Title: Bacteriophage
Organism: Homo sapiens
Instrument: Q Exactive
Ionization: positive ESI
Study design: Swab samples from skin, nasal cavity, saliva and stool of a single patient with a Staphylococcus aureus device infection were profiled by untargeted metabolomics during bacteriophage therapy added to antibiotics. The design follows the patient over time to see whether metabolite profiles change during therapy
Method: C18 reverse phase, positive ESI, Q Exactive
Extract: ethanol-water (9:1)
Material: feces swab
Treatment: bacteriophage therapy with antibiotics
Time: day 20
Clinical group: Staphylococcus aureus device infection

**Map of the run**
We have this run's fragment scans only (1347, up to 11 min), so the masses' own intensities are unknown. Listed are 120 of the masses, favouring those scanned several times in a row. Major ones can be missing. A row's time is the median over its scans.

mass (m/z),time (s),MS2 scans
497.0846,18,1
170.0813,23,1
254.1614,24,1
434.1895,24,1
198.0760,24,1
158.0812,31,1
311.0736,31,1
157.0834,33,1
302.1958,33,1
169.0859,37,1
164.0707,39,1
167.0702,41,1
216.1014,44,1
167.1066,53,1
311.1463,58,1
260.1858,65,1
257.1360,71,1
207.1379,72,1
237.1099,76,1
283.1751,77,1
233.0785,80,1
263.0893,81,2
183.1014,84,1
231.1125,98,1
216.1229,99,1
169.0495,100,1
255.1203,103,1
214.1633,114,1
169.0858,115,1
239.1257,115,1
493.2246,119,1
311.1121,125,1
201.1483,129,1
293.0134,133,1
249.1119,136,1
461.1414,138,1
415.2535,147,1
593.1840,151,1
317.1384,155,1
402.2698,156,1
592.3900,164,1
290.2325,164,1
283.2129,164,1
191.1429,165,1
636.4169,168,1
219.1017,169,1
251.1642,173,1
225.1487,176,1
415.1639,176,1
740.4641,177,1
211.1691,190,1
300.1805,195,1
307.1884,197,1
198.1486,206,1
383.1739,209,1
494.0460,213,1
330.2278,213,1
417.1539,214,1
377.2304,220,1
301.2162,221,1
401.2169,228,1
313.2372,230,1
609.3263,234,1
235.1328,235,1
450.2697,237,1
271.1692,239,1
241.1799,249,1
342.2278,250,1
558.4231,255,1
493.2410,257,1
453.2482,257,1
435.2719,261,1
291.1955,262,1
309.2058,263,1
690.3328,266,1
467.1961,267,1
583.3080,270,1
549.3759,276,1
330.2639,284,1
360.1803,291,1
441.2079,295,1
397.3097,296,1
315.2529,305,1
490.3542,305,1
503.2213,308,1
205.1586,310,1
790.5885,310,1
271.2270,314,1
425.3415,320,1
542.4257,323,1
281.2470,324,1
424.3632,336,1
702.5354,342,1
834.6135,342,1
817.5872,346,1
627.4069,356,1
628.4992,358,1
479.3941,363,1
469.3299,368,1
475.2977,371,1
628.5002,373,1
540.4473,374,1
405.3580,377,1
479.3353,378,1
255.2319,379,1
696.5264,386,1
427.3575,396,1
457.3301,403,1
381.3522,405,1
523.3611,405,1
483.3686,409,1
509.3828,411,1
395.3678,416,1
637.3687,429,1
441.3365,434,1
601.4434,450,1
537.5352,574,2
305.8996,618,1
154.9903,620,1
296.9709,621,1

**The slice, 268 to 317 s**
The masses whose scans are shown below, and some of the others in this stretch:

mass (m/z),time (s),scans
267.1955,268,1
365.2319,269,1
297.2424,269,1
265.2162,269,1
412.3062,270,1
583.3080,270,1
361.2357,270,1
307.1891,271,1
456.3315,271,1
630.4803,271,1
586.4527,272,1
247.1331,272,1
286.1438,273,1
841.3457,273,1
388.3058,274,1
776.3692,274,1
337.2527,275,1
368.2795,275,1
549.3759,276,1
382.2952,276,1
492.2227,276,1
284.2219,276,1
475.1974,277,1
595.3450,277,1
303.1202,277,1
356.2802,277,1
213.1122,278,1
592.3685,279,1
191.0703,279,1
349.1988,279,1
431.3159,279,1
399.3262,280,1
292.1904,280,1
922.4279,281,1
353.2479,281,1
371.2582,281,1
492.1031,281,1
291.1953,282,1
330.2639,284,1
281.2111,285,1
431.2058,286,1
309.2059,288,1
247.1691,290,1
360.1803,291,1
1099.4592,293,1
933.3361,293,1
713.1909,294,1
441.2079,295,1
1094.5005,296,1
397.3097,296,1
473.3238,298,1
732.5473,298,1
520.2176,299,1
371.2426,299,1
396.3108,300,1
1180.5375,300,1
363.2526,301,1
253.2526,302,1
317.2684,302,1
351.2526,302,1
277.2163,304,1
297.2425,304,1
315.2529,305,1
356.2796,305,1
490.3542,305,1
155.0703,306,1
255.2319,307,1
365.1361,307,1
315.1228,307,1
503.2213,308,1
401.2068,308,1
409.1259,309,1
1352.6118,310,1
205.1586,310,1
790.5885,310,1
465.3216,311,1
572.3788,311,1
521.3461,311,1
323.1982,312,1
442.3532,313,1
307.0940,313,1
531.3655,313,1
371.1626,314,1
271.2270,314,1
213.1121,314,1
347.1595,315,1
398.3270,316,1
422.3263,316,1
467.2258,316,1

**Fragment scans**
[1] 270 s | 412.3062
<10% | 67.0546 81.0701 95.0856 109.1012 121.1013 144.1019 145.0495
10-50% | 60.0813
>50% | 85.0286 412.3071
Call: [M+H]+ of CAR 16:2;O, C23H41NO5 (rule-based lipid annotation).
Annotated peaks: 60.0813: C3H10N+ | 67.0546: C5H7+ | 81.0701: C6H9+ | 85.0286: C4H5O2+ | 95.0856: C7H11+ | 109.1012: C8H13+ | 121.1013: C9H13+ | 144.1019: C7H14NO2+ | 145.0495: C6H9O4+ | 412.3071: C23H42NO5+ precursor

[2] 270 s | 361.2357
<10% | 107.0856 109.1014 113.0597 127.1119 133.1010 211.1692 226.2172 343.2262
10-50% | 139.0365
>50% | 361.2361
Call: C20H34NaO4+; most likely C20H34O4 as [M+Na]+. No structure assigned.
Annotated peaks: 107.0856: C8H11+ | 109.1014: C8H13+ | 113.0597: C6H9O2+ | 127.1119: C8H15O+ | 133.1010: C10H13+ | 139.0365: C5H8NaO3+ | 211.1692: C13H23O2+ | 361.2361: C20H34NaO4+ precursor

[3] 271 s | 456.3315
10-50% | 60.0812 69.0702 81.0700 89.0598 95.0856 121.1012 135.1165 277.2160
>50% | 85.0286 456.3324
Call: acylcarnitine; CAR 18:2;O2; C25H45NO6; [M+H]+. The places of the oxygens and of any double bond are not determined.
Annotated peaks: 60.0812: C3H10N+ | 69.0702: C5H9+ | 81.0700: C6H9+ | 85.0286: C4H5O2+ | 95.0856: C7H11+ | 121.1012: C9H13+ | 135.1165: C10H15+ | 277.2160: C18H29O2+ | 456.3324: C25H46NO6+ precursor

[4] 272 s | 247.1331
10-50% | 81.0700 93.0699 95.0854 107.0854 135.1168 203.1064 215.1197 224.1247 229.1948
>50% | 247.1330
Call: The ion is C15H19O3+.
Annotated peaks: 81.0700: C6H9+ | 93.0699: C7H9+ | 95.0854: C7H11+ | 107.0854: C8H11+ | 135.1168: C10H15+ | 203.1064: C13H15O2+ (loss of C2H4O) | 247.1330: C15H19O3+ precursor

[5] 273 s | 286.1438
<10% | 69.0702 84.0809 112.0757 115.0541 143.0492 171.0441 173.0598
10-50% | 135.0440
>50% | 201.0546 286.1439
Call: Piperine, C17H19NO3, [M+H]+, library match (level 2). SMILES O=C(C=CC=Cc1ccc2c(c1)OCO2)N1CCCCC1. Belongs to Alkaloids and derivatives.
Annotated peaks: 84.0809: C5H10N+ tetrahydropyridinium (piperidine type) | 112.0757: C6H10NO+ from *C(=O)N1CCCCC1 | 115.0541: C9H7+ | 135.0440: C8H7O2+ | 143.0492: C10H7O+ | 171.0441: C11H7O2+ | 173.0598: C11H9O2+ from *C=CC=Cc1ccc2c(c1)OCO2 | 201.0546: C12H9O3+ from *C(=O)C=CC=Cc1ccc2c(c1)OCO2 | 286.1439: C17H20NO3+ precursor

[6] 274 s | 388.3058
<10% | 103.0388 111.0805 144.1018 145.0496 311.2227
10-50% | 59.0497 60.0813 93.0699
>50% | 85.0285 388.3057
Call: Level 3: CAR 14:0;O | C21H41NO5 | [M+H]+.
Annotated peaks: 59.0497: C3H7O+ | 60.0813: C3H10N+ | 85.0285: C4H5O2+ | 93.0699: C7H9+ | 103.0388: C4H7O3+ | 145.0496: C6H9O4+ | 388.3057: C21H42NO5+ precursor

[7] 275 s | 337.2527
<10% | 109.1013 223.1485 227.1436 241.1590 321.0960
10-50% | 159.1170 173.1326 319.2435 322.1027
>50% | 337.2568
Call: Low-mass fragments fit 173.1326 C13H17+, 159.1170 C12H15+, 109.1013 C8H13+.

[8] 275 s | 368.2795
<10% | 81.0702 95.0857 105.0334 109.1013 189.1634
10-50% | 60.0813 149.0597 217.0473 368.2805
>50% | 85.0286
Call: [M+H]+ of CAR 14:2, C21H37NO4 (rule-based lipid annotation). Double-bond position and branching are not determined.
Annotated peaks: 60.0813: C3H10N+ | 81.0702: C6H9+ | 85.0286: C4H5O2+ | 95.0857: C7H11+ | 105.0334: C7H5O+ | 109.1013: C8H13+ | 149.0597: C9H9O2+ | 189.1634: C14H21+ | 368.2805: C21H38NO4+ precursor

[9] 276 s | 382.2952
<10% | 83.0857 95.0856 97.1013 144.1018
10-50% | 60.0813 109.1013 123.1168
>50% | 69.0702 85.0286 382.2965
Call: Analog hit: CAR 18:2 | [M+H]+ | delta -42.0470 | -C3H6. Formula C22H39NO4, [M+H]+. Suggests C3H6 fewer (shorter chain). The link is tentative.
Annotated peaks: 60.0813: C3H10N+ | 69.0702: C5H9+ | 83.0857: C6H11+ | 85.0286: C4H5O2+ | 95.0856: C7H11+ | 97.1013: C7H13+ | 109.1013: C8H13+ | 123.1168: C9H15+ | 144.1018: C7H14NO2+ | 382.2965: C22H40NO4+ precursor

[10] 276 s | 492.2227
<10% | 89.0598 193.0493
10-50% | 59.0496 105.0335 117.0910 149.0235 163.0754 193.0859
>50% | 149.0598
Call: C25H34NO9+; most likely C25H30O9 as [M+NH4]+. No structure assigned. Likely class: Benzene and substituted derivatives.
Annotated peaks: 59.0496: C3H7O+ | 89.0598: C4H9O2+ | 105.0335: C7H5O+ | 117.0910: C6H13O2+ | 149.0235: C8H5O3+ | 149.0598: C9H9O2+ | 163.0754: C10H11O2+ | 193.0859: C11H13O3+

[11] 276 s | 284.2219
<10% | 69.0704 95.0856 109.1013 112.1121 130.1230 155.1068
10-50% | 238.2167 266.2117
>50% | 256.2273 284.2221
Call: The ion is C16H30NO3+.
Annotated peaks: 69.0704: C5H9+ | 95.0856: C7H11+ | 109.1013: C8H13+ | 112.1121: C7H14N+ | 130.1230: C7H16NO+ | 155.1068: C9H15O2+ | 238.2167: C15H28NO+ (loss of CH2O2) | 256.2273: C15H30NO2+ (loss of CO) | 266.2117: C16H28NO2+ (loss of H2O) | 284.2221: C16H30NO3+ precursor

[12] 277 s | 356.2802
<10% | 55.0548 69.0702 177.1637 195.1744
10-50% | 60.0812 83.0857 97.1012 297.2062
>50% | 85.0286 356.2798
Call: acylcarnitine; CAR 13:1; C20H37NO4; [M+H]+.
Annotated peaks: 55.0548: C4H7+ | 60.0812: C3H10N+ | 69.0702: C5H9+ | 83.0857: C6H11+ | 85.0286: C4H5O2+ | 97.1012: C7H13+ | 177.1637: C13H21+ | 195.1744: C13H23O+ | 297.2062: C17H29O4+ (loss of C3H9N) | 356.2798: C20H38NO4+ precursor

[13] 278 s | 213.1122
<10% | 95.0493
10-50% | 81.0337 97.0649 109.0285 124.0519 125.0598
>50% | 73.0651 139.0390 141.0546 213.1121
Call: The ion is C11H17O4+.
Annotated peaks: 73.0651: C4H9O+ | 81.0337: C5H5O+ | 95.0493: C6H7O+ | 97.0649: C6H9O+ | 109.0285: C6H5O2+ | 124.0519: C7H8O2+• | 125.0598: C7H9O2+ (loss of C4H8O2) | 139.0390: C7H7O3+ (loss of C4H10O) | 141.0546: C7H9O3+ (loss of C4H8O) | 213.1121: C11H17O4+ precursor

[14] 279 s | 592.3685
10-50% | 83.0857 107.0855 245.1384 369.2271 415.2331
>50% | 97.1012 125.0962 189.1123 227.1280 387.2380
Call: C29H54NO11+; most likely C29H50O11 as [M+NH4]+. No structure assigned.
Annotated peaks: 83.0857: C6H11+ | 97.1012: C7H13+ | 107.0855: C8H11+ | 125.0962: C8H13O+ | 189.1123: C9H17O4+ | 227.1280: C12H19O4+ | 245.1384: C12H21O5+ | 369.2271: C20H33O6+ | 387.2380: C20H35O7+ | 415.2331: C21H35O8+

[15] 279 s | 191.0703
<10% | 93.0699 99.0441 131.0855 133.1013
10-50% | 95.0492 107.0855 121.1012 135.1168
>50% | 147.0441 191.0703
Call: The ion is C11H11O3+.
Annotated peaks: 93.0699: C7H9+ (loss of C4H2O3) | 95.0492: C6H7O+ (loss of C5H4O2) | 99.0441: C5H7O2+ (loss of C6H4O) | 107.0855: C8H11+ (loss of C3O3) | 147.0441: C9H7O2+ (loss of C2H4O) | 191.0703: C11H11O3+ precursor

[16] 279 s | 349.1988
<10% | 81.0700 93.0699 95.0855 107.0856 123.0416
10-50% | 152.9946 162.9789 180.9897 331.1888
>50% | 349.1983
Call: C18H30NaO5+; most likely C18H30O5 as [M+Na]+. No structure assigned.
Annotated peaks: 81.0700: C6H9+ | 93.0699: C7H9+ | 95.0855: C7H11+ | 107.0856: C8H11+ | 123.0416: C5H8NaO2+ | 331.1888: C18H28NaO4+ (loss of H2O) | 349.1983: C18H30NaO5+ precursor

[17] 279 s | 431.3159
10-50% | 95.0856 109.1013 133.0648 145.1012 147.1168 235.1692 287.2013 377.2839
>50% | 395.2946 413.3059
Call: The ion is C27H43O4+. Likely class: Steroids and steroid derivatives.
Annotated peaks: 95.0856: C7H11+ | 109.1013: C8H13+ | 133.0648: C9H9O+ | 145.1012: C11H13+ | 147.1168: C11H15+ | 235.1692: C15H23O2+ | 287.2013: C19H27O2+ | 377.2839: C27H37O+ (loss of 3 H2O) | 395.2946: C27H39O2+ (loss of 2 H2O) | 413.3059: C27H41O3+ (loss of H2O)

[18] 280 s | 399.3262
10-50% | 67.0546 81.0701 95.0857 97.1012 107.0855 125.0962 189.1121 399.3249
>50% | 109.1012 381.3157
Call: The ion is C27H43O2+. Likely class: Steroids and steroid derivatives.
Annotated peaks: 67.0546: C5H7+ | 81.0701: C6H9+ | 95.0857: C7H11+ | 97.1012: C7H13+ | 107.0855: C8H11+ | 109.1012: C8H13+ | 125.0962: C8H13O+ | 381.3157: C27H41O+ (loss of H2O) | 399.3249: C27H43O2+ precursor

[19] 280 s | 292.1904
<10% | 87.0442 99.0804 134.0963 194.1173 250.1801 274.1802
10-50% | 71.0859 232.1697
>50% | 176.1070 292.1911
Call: Ion formula probably C17H26NO3+.
Annotated peaks: 71.0859: C5H11+ | 99.0804: C6H11O+ | 176.1070: C11H14NO+ | 194.1173: C11H16NO2+ (loss of C6H10O) | 232.1697: C15H22NO+ (loss of C2H4O2) | 250.1801: C15H24NO2+ (loss of C2H2O) | 274.1802: C17H24NO2+ (loss of H2O) | 292.1911: C17H26NO3+ precursor

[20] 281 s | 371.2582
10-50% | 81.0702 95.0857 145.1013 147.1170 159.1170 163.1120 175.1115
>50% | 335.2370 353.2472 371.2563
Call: The ion is C24H35O3+. Likely class: Steroids and steroid derivatives.
Annotated peaks: 81.0702: C6H9+ | 95.0857: C7H11+ | 145.1013: C11H13+ | 147.1170: C11H15+ | 159.1170: C12H15+ | 163.1120: C11H15O+ | 175.1115: C12H15O+ | 335.2370: C24H31O+ (loss of 2 H2O) | 353.2472: C24H33O2+ (loss of H2O) | 371.2563: C24H35O3+ precursor

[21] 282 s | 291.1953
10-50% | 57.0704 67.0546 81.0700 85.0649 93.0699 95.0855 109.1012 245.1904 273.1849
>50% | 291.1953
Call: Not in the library, but it fragments like FA 18:4 offset by +13.9793 = +O -H2. Ion C18H27O3+, neutral C18H26O3. Reads as CH2 oxidized to a carbonyl. The scaffold is a hypothesis.
Annotated peaks: 57.0704: C4H9+ | 67.0546: C5H7+ | 81.0700: C6H9+ | 85.0649: C5H9O+ | 93.0699: C7H9+ | 95.0855: C7H11+ | 109.1012: C8H13+ | 273.1849: C18H25O2+ (loss of H2O) | 291.1953: C18H27O3+ precursor

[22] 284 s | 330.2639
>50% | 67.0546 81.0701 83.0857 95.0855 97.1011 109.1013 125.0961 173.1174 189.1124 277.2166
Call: The ion is C18H36NO4+.
Annotated peaks: 67.0546: C5H7+ | 81.0701: C6H9+ | 83.0857: C6H11+ | 95.0855: C7H11+ | 97.1011: C7H13+ | 109.1013: C8H13+ | 125.0961: C8H13O+ | 173.1174: C9H17O3+ | 189.1124: C9H17O4+ | 277.2166: C18H29O2+ (loss of 2 H2O + NH3)

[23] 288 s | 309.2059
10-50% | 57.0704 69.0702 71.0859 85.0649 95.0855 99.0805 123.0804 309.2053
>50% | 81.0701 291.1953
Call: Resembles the [M+H]+ spectrum of FA 18:3;O (m/z 295.2268); the precursor differs by +O -H2. So [M+H]+ of C18H28O4. The formula is firmer than the structure.
Annotated peaks: 57.0704: C4H9+ | 69.0702: C5H9+ | 71.0859: C5H11+ | 81.0701: C6H9+ | 85.0649: C5H9O+ | 95.0855: C7H11+ | 99.0805: C6H11O+ | 123.0804: C8H11O+ | 291.1953: C18H27O3+ (loss of H2O) | 309.2053: C18H29O4+ precursor

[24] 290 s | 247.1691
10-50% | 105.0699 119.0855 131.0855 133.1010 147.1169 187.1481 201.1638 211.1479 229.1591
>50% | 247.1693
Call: The ion is C16H23O2+.
Annotated peaks: 105.0699: C8H9+ | 119.0855: C9H11+ | 131.0855: C10H11+ | 133.1010: C10H13+ | 147.1169: C11H15+ | 187.1481: C14H19+ (loss of C2H4O2) | 201.1638: C15H21+ (loss of CH2O2) | 211.1479: C16H19+ (loss of 2 H2O) | 229.1591: C16H21O+ (loss of H2O) | 247.1693: C16H23O2+ precursor

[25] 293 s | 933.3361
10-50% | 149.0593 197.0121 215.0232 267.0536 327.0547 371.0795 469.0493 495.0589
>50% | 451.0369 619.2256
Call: No confident match or formula.

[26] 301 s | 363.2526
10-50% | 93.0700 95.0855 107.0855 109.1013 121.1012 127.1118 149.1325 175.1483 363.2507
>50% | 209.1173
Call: The ion is C22H35O4+.
Annotated peaks: 93.0700: C7H9+ | 95.0855: C7H11+ | 107.0855: C8H11+ | 109.1013: C8H13+ | 121.1012: C9H13+ | 127.1118: C8H15O+ | 149.1325: C11H17+ | 175.1483: C13H19+ | 209.1173: C12H17O3+ | 363.2507: C22H35O4+ precursor

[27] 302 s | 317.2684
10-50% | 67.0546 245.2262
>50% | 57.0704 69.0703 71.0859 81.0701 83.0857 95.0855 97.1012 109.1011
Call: The ion is C18H37O4+. Likely class: Fatty Acyls.
Annotated peaks: 57.0704: C4H9+ | 67.0546: C5H7+ | 69.0703: C5H9+ | 71.0859: C5H11+ | 81.0701: C6H9+ | 83.0857: C6H11+ | 95.0855: C7H11+ | 97.1012: C7H13+ | 109.1011: C8H13+ | 245.2262: C18H29+

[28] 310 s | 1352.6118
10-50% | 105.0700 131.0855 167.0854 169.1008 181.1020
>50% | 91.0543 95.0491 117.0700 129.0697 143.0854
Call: Low-mass fragments fit 169.1008 C13H13+, 143.0854 C11H11+, 131.0855 C10H11+, 129.0697 C10H9+, 117.0700 C9H9+, 105.0700 C8H9+, 95.0491 C6H7O+, 91.0543 C7H7+. Possible markers: 91.0543 (benzyl or tropylium).

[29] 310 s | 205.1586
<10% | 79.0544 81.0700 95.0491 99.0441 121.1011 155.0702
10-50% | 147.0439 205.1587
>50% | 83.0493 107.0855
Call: The ion is C14H21O+.
Annotated peaks: 79.0544: C6H7+ | 83.0493: C5H7O+ | 95.0491: C6H7O+ | 107.0855: C8H11+ (loss of C6H10O) | 205.1587: C14H21O+ precursor

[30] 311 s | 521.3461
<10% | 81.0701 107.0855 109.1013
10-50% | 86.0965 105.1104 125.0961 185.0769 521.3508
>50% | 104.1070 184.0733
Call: Low-mass fragments fit 125.0961 C8H13O+, 109.1013 C8H13+, 107.0855 C8H11+, 104.1070 C5H14NO+, 86.0965 C5H12N+, 81.0701 C6H9+. Possible markers: 104.1070 (choline).

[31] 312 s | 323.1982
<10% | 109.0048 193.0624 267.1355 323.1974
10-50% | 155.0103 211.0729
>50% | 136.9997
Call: Likely butyl 3-dibutoxyphosphorylpropanoate, CCCCOC(=O)CCP(=O)(OCCCC)OCCCC (C15H31O5P, [M+H]+). Likely class: Organic phosphonic acids and derivatives.
Ranked candidates for C15H31O5P [M+H]+: butyl 3-dibutoxyphosphorylpropanoate, CCCCOC(=O)CCP(=O)(OCCCC)OCCCC (73%) | other (27%)
Annotated peaks: 136.9997: C3H6O4P+ | 155.0103: C3H8O5P+ | 193.0624: C7H14O4P+ | 211.0729: C7H16O5P+ | 267.1355: C11H24O5P+ (loss of C4H8) | 323.1974: C15H32O5P+ precursor

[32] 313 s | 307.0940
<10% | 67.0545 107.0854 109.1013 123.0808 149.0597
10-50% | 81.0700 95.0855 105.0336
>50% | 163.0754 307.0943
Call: C17H16NaO4+; most likely C17H16O4 as [M+Na]+. No structure assigned.
Ranked candidates for C17H16O4 [M+Na]+: CC(COC(=O)c1ccccc1)OC(=O)c1ccccc1 (47%) | 3-benzoyloxypropyl benzoate, O=C(OCCCOC(=O)c1ccccc1)c1ccccc1 (14%) | other (39%)
Annotated peaks: 67.0545: C5H7+ | 81.0700: C6H9+ | 95.0855: C7H11+ | 105.0336: C7H5O+ | 107.0854: C8H11+ | 123.0808: C8H11O+ | 149.0597: C9H9O2+ | 163.0754: C10H11O2+ | 307.0943: C17H16NaO4+ precursor

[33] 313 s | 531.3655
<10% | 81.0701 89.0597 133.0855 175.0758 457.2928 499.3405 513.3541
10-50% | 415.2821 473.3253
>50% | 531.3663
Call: C30H52NaO6+; most likely C30H52O6 as [M+Na]+. No structure assigned.
Annotated peaks: 81.0701: C6H9+ | 175.0758: C11H11O2+ | 415.2821: C24H40NaO4+ | 457.2928: C26H42NaO5+ (loss of C4H10O) | 499.3405: C29H48NaO5+ (loss of CH4O) | 513.3541: C30H50NaO5+ (loss of H2O) | 531.3663: C30H52NaO6+ precursor

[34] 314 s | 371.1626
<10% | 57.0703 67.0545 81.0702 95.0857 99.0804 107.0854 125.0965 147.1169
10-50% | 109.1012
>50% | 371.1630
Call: Low-mass fragments fit 147.1169 C11H15+, 125.0965 C8H13O+, 109.1012 C8H13+, 107.0854 C8H11+, 99.0804 C6H11O+, 95.0857 C7H11+, 81.0702 C6H9+, 67.0545 C5H7+, 57.0703 C4H9+.

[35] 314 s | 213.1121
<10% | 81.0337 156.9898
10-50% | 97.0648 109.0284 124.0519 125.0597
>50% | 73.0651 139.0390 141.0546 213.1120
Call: C11H17O4+; most likely C11H16O4 as [M+H]+. No structure assigned.
Annotated peaks: 73.0651: C4H9O+ | 81.0337: C5H5O+ | 97.0648: C6H9O+ | 109.0284: C6H5O2+ | 124.0519: C7H8O2+• | 125.0597: C7H9O2+ (loss of C4H8O2) | 139.0390: C7H7O3+ (loss of C4H10O) | 141.0546: C7H9O3+ (loss of C4H8O) | 213.1120: C11H17O4+ precursor

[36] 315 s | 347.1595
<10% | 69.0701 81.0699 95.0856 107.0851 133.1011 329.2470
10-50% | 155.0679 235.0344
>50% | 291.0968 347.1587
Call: C14H29NaO6P+; most likely C14H29O6P as [M+Na]+. No structure assigned. This ion alone may not settle the call.
Annotated peaks: 69.0701: C5H9+ | 81.0699: C6H9+ | 95.0856: C7H11+ | 107.0851: C8H11+ | 133.1011: C10H13+ | 155.0679: C6H12NaO3+ | 235.0344: C6H13NaO6P+ | 291.0968: C10H21NaO6P+ (loss of C4H8) | 347.1587: C14H29NaO6P+ precursor

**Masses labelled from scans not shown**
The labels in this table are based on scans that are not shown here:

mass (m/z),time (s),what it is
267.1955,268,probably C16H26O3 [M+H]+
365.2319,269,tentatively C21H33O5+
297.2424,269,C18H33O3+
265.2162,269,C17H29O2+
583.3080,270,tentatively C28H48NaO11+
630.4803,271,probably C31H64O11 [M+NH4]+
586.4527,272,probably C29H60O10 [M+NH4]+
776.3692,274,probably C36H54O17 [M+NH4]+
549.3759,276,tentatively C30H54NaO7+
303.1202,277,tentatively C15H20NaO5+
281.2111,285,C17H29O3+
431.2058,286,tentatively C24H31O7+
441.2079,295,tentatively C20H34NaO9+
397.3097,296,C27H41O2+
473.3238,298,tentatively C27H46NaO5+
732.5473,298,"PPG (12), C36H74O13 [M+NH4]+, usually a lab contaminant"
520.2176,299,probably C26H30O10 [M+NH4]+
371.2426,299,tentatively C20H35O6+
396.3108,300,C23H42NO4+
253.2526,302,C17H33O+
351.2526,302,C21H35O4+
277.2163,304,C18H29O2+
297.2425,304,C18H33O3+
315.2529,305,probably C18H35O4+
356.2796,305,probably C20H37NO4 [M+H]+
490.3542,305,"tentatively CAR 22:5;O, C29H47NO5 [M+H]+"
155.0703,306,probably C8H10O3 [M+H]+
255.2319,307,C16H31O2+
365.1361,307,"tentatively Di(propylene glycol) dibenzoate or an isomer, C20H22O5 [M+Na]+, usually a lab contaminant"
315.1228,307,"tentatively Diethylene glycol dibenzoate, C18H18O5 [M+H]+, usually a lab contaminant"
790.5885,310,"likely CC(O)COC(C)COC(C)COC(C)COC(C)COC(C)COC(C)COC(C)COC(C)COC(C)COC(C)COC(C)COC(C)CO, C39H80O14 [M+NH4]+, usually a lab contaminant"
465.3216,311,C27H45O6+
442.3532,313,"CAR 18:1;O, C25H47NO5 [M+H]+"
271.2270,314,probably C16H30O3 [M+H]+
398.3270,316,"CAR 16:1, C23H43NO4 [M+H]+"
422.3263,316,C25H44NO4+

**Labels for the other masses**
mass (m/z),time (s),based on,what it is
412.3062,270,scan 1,"CAR 16:2;O, C23H41NO5 [M+H]+"
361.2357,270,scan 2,probably C20H34O4 [M+Na]+
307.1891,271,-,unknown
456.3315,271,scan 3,"CAR 18:2;O2, C25H45NO6 [M+H]+"
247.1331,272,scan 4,C15H19O3+
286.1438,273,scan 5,"putatively Piperine, C17H19NO3 [M+H]+"
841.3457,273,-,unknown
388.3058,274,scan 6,"CAR 14:0;O, C21H41NO5 [M+H]+"
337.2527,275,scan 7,unknown
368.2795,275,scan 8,"CAR 14:2, C21H37NO4 [M+H]+"
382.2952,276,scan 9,probably C22H39NO4 [M+H]+
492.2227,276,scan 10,probably C25H30O9 [M+NH4]+
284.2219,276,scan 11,C16H30NO3+
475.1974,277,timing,probably [M+H]+ of the molecule that gives 492.2227 (C25H30O9)
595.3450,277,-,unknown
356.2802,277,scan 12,"CAR 13:1, C20H37NO4 [M+H]+"
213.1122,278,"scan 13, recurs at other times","C11H17O4+ (perhaps background, or a peak's tail)"
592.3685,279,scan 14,probably C29H50O11 [M+NH4]+
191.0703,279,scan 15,C11H11O3+
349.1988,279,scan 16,probably C18H30O5 [M+Na]+
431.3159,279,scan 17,C27H43O4+
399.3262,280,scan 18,C27H43O2+
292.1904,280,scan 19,tentatively C17H26NO3+
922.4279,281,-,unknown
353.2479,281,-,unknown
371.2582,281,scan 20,C24H35O3+
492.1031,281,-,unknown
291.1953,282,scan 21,C18H27O3+
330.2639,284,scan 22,C18H36NO4+
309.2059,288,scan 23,probably C18H28O4 [M+H]+
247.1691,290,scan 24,C16H23O2+
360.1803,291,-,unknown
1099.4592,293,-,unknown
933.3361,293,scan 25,unknown
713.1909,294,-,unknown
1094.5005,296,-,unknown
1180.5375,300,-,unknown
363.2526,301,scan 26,C22H35O4+
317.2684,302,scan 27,C18H37O4+
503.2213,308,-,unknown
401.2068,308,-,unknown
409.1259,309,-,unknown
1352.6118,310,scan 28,unknown
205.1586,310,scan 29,C14H21O+
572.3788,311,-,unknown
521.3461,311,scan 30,unknown
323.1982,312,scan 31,"likely butyl 3-dibutoxyphosphorylpropanoate, C15H31O5P [M+H]+, usually a lab contaminant"
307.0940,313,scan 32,probably C17H16O4 [M+Na]+
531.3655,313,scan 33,probably C30H52O6 [M+Na]+
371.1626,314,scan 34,unknown
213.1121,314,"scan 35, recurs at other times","probably C11H16O4 [M+H]+ (perhaps background, or a peak's tail)"
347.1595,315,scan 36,probably C14H29O6P [M+Na]+
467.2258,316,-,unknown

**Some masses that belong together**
- At 276 s, 2 masses probably come from one molecule, C25H30O9: 492.2227 [M+NH4]+ and 475.1974 [M+H]+.